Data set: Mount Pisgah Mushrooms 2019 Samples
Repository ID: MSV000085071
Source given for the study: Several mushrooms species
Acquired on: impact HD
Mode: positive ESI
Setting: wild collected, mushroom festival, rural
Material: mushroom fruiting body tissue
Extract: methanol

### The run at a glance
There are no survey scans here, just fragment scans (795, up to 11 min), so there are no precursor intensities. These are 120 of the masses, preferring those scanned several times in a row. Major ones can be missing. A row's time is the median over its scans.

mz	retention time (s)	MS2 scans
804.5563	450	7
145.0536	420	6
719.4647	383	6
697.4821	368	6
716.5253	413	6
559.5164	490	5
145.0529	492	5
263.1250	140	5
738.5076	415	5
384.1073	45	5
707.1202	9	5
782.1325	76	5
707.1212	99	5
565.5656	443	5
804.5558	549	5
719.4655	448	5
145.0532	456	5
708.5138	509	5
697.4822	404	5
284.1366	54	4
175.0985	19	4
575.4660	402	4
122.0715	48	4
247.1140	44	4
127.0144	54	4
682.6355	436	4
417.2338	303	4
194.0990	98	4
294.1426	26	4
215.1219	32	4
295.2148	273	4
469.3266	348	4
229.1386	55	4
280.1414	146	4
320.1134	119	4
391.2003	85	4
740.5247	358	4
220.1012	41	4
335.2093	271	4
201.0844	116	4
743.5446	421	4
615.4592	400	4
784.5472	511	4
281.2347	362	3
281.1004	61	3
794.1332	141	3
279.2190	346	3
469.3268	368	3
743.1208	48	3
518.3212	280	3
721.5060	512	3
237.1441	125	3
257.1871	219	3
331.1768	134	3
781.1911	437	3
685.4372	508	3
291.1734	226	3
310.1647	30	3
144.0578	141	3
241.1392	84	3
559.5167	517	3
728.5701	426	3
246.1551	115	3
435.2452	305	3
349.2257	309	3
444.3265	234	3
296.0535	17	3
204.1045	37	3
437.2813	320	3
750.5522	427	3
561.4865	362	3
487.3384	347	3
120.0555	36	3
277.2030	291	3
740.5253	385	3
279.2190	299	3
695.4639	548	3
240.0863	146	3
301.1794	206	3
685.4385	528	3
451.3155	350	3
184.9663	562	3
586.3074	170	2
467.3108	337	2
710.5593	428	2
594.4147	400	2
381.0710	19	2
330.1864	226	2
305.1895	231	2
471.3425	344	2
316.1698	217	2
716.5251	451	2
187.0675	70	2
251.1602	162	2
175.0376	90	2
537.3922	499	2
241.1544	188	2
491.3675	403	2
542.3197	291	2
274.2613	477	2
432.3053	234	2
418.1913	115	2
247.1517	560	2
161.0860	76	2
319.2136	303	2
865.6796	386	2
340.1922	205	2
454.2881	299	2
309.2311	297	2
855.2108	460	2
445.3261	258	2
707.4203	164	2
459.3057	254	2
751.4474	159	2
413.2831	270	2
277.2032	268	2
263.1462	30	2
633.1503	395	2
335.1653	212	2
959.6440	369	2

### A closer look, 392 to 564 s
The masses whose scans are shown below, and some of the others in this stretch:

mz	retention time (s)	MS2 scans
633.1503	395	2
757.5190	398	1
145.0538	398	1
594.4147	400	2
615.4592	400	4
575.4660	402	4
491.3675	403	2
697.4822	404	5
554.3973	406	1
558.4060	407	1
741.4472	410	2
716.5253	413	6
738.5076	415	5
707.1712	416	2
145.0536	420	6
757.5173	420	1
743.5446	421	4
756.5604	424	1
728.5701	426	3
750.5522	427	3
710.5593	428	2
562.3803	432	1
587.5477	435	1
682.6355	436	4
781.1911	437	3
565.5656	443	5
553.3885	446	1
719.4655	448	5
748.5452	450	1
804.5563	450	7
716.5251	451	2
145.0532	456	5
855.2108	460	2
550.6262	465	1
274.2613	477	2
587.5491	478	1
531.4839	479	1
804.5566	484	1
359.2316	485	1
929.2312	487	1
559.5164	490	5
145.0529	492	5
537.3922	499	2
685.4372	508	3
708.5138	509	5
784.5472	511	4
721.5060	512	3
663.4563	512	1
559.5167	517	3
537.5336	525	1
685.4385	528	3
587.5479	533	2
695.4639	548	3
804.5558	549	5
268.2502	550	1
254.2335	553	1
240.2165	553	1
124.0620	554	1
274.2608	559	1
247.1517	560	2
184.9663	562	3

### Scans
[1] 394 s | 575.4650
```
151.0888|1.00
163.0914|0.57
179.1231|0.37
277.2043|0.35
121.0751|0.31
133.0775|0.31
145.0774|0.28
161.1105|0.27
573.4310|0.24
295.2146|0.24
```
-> Unknown.

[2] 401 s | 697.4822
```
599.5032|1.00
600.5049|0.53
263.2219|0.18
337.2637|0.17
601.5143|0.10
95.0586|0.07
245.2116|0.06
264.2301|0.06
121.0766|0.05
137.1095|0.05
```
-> C39H70O8P+; most likely C39H69O8P as [M+H]+. No structure assigned.
Fragment ions:
  245.2116 = C14H29O3+
  263.2219 = C14H31O4+
  599.5032 = C39H67O4+

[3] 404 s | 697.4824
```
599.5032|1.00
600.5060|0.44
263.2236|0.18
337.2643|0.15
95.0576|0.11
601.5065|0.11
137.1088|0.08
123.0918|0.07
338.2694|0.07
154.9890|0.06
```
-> C39H70O8P+; most likely C39H69O8P as [M+H]+. No structure assigned.
Fragment ions:
  154.9890 = C6H4O3P+
  599.5032 = C39H67O4+

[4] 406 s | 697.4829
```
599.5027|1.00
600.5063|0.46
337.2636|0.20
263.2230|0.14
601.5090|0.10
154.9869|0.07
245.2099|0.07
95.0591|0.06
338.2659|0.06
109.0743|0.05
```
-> C39H70O8P+; most likely C39H69O8P as [M+H]+. No structure assigned. Likely class: Glycerophospholipids.
Fragment ions:
  245.2099 = C14H29O3+
  263.2230 = C14H31O4+
  599.5027 = C39H67O4+

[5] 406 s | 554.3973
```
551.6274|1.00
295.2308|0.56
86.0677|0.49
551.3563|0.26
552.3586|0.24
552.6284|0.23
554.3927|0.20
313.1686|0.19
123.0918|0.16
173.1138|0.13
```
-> Small ions: 123.0918 C7H11N2+.

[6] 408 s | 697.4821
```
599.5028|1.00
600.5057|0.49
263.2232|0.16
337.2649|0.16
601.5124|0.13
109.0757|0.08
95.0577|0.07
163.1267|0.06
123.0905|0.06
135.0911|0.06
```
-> C39H70O8P+; most likely C39H69O8P as [M+H]+. No structure assigned.
Fragment ions:
  599.5028 = C39H67O4+

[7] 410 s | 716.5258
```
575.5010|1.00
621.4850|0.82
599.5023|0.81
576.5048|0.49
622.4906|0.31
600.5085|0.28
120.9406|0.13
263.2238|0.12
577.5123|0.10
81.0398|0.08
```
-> Fragments are those of a phosphatidylethanolamine. Mass fits PE 34:2, C39H74NO8P, as [M+H]+. Sum composition; the individual chains are not resolved.
Fragment ions:
  263.2238 = C17H29NO+•
  575.5010 = C37H67O4+
  621.4850 = C34H70O7P+

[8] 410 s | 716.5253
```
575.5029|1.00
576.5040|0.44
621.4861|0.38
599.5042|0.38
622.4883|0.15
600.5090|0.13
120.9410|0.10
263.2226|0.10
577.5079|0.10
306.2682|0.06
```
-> Level 3: PE 34:2 | C39H74NO8P | [M+H]+. Only the total of carbons and double bonds is known.
Fragment ions:
  263.2226 = C14H31O4+
  575.5029 = C37H67O4+
  621.4861 = C34H70O7P+

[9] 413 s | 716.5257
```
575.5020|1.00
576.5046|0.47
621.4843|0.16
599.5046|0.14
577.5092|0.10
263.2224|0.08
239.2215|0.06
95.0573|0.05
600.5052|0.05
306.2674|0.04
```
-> Level 3: PE 34:2 | C39H74NO8P | [M+H]+. Sum composition; the individual chains are not resolved.
Fragment ions:
  263.2224 = C14H31O4+
  575.5020 = C37H67O4+
  621.4843 = C34H70O7P+

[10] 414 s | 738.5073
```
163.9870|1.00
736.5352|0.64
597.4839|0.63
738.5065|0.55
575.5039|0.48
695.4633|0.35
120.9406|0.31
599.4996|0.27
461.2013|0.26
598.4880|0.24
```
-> Comes out with scan 7, and the two masses fit one molecule, C39H74NO8P, as [M+H]+ there and [M+Na]+ here. Tentatively the lipid PE 34:2 (C39H74NO8P, [M+Na]+).
Fragment ions:
  597.4839 = C37H66NaO4+
  599.4996 = C37H68NaO4+
  695.4633 = C37H69NaO8P+
  738.5065 = precursor

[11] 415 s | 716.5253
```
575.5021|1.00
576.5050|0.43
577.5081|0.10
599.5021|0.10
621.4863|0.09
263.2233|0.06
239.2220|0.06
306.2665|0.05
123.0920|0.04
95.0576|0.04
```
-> PE 34:2, C39H74NO8P, [M+H]+; phosphatidylethanolamine by its class-specific fragments. Sum composition; the individual chains are not resolved.
Fragment ions:
  575.5021 = C37H67O4+
  621.4863 = C34H70O7P+

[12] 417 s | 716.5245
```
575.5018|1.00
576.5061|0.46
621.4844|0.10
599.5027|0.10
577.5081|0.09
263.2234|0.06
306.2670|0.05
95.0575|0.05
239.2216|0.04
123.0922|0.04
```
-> Lipid: PE 34:2 (C39H74NO8P, [M+H]+).
Fragment ions:
  575.5018 = C37H67O4+
  621.4844 = C34H70O7P+

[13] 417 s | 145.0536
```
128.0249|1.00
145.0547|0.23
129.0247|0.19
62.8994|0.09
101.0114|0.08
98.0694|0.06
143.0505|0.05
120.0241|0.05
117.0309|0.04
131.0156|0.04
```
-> Ion formula probably C6H10ClN2+. A better scan would help confirm this.

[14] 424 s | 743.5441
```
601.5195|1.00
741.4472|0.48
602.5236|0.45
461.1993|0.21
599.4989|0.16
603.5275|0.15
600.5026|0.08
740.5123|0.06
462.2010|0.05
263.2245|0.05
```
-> Ion formula C41H77NO8P+; adduct and structure open. The selected precursor is its M+1 isotope peak.

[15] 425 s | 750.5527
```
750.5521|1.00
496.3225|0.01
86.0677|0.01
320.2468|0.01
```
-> C41H77NNaO9+; most likely C41H77NO9 as [M+Na]+. No structure assigned. Likely class: Sphingolipids. A better scan would help confirm this.
Fragment ions:
  496.3225 = C25H47NNaO7+
  750.5521 = precursor

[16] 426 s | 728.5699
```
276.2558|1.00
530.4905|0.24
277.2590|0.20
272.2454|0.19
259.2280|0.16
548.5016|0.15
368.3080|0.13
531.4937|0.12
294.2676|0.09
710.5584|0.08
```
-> Comes out with scan 15, and the two masses fit one molecule, C41H77NO9, as [M+Na]+ there and [M+H]+ here. That would make the ion C41H78NO9+.

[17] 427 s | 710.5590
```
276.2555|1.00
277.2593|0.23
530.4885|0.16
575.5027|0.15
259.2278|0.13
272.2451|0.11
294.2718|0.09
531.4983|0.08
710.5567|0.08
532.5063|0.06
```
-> Ion formula probably C41H76NO8+. A better scan would help confirm this.

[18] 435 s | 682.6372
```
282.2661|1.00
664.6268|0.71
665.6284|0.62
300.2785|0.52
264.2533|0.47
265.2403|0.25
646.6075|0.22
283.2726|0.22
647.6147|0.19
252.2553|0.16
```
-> Ion formula probably C42H84NO5+.

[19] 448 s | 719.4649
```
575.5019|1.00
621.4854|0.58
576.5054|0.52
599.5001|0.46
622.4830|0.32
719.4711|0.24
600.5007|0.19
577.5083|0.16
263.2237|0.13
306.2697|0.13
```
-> Ion formula probably C39H69NaO8P+. A better scan would help confirm this.

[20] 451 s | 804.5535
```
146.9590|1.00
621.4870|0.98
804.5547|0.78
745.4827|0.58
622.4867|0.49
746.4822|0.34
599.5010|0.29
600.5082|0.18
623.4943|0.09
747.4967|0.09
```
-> Ion formula probably C44H80NNaO8P+. A better scan would help confirm this.
Fragment ions:
  746.4822 = C41H72NaO8P+•
  804.5547 = precursor

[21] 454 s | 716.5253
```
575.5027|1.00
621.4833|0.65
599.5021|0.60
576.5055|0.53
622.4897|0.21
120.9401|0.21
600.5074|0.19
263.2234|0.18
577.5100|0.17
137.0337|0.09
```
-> [M+H]+ of PE 34:2, C39H74NO8P (rule-based lipid annotation). Only the total of carbons and double bonds is known.
Fragment ions:
  263.2234 = C17H29NO+•
  575.5027 = C37H67O4+
  621.4833 = C34H70O7P+

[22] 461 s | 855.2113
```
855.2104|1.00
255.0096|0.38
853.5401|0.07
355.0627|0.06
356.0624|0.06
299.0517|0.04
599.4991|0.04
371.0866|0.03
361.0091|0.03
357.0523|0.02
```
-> Ion formula C42H40NaO18+; adduct and structure open. A better scan would help confirm this.

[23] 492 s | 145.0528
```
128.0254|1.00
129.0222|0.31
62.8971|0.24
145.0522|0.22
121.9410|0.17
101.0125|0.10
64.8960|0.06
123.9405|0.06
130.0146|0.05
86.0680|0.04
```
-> Losses from the precursor: NH3 to 128.0254. Formula candidates: C6H10ClN2+, score 0.16.

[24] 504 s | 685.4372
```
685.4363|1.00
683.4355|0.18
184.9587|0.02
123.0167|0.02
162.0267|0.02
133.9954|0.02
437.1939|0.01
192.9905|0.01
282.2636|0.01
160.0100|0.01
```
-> Ion formula probably C42H63NaO4P+. Another ion of the same compound would help confirm this.

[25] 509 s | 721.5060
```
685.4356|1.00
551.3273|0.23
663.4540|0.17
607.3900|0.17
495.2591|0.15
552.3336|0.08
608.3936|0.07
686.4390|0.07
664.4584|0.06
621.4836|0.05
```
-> Ion formula probably C44H70N2O4P+. Another ion of the same compound would help confirm this. Much of the strong signal is not assigned to this ion.

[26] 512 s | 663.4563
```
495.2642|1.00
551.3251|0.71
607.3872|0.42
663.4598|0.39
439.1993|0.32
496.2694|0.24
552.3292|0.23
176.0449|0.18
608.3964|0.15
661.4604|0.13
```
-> Ion formula probably C42H64O4P+. Another ion of the same compound would help confirm this.

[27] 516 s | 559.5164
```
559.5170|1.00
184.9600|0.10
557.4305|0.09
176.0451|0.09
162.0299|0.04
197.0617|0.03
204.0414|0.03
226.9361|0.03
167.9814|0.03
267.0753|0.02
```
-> Likely inorganic or metal-containing ion. A better scan would help confirm this.

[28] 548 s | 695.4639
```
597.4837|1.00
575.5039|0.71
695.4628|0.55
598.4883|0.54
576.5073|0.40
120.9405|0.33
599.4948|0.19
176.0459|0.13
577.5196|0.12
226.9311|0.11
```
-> Lipid PA 34:2 (C37H69O8P, [M+Na]+); chains and positions are not fixed.
Fragment ions:
  176.0459 = C10H8O3+•
  575.5039 = C35H68NaO4+
  597.4837 = C37H66NaO4+
  695.4628 = precursor

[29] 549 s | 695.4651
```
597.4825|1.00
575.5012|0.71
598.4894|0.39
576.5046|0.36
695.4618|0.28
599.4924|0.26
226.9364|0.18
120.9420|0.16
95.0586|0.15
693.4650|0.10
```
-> Likely the lipid PA 34:2 (C37H69O8P, [M+Na]+).
Fragment ions:
  575.5012 = C35H68NaO4+
  597.4825 = C37H66NaO4+
  695.4618 = precursor

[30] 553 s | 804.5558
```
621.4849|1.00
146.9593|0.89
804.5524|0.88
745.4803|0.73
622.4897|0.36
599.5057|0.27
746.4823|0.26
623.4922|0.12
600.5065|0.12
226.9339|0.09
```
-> Tentatively the lipid PC 36:4 (C44H80NO8P, [M+Na]+). A better scan would help confirm this.
Fragment ions:
  745.4803 = C41H71NaO8P+
  804.5524 = precursor

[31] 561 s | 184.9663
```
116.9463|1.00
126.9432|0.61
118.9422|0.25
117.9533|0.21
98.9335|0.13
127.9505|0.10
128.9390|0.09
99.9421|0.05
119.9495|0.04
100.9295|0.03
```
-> Likely inorganic or metal-containing ion.

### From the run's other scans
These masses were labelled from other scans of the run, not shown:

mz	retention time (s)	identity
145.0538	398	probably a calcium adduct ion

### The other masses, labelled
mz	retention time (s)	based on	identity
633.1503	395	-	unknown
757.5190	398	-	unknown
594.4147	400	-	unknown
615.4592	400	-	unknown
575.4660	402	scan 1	unknown
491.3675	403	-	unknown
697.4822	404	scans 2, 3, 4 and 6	probably C39H69O8P [M+H]+
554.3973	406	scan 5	unknown
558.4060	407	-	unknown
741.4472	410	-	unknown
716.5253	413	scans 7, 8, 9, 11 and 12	PE 34:2, C39H74NO8P [M+H]+
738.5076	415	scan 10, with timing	probably [M+Na]+ of the molecule that gives 716.5253 (PE 34:2)
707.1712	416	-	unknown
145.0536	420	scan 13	tentatively C6H10ClN2+
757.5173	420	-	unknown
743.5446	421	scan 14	perhaps an isotope peak of C41H77NO8P+
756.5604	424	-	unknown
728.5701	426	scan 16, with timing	probably [M+H]+ of the molecule that gives 750.5522 (C41H77NO9)
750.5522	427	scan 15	probably C41H77NO9 [M+Na]+
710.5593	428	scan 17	tentatively C41H76NO8+
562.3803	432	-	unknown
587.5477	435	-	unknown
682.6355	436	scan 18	tentatively C42H84NO5+
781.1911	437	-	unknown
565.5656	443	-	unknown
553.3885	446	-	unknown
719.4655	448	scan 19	tentatively C39H69NaO8P+
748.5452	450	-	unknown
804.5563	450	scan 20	tentatively C44H80NNaO8P+
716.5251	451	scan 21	PE 34:2, C39H74NO8P [M+H]+
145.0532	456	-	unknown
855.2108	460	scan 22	probably C42H40NaO18+
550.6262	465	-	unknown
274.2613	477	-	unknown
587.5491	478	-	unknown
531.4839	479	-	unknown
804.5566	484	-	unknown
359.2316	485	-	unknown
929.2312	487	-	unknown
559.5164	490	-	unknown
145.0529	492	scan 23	unknown
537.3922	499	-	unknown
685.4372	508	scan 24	tentatively C42H63NaO4P+
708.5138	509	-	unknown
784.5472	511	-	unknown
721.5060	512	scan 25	tentatively C44H70N2O4P+ (the spectrum may be mixed)
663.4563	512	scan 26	tentatively C42H64O4P+
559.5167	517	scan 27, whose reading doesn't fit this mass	unknown
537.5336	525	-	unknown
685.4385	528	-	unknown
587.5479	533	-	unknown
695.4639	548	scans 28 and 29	PA 34:2, C37H69O8P [M+Na]+
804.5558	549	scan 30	tentatively PC 36:4, C44H80NO8P [M+Na]+
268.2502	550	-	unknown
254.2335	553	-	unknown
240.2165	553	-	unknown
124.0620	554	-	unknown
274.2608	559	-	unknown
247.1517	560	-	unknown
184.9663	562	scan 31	probably an inorganic or metal-containing ion

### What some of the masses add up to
- At 413 s, 2 masses probably come from one molecule, PE 34:2 (C39H74NO8P): 716.5253 [M+H]+ and 738.5076 [M+Na]+.
- At 427 s, 2 masses probably come from one molecule, C41H77NO9: 750.5522 [M+Na]+ and 728.5701 [M+H]+.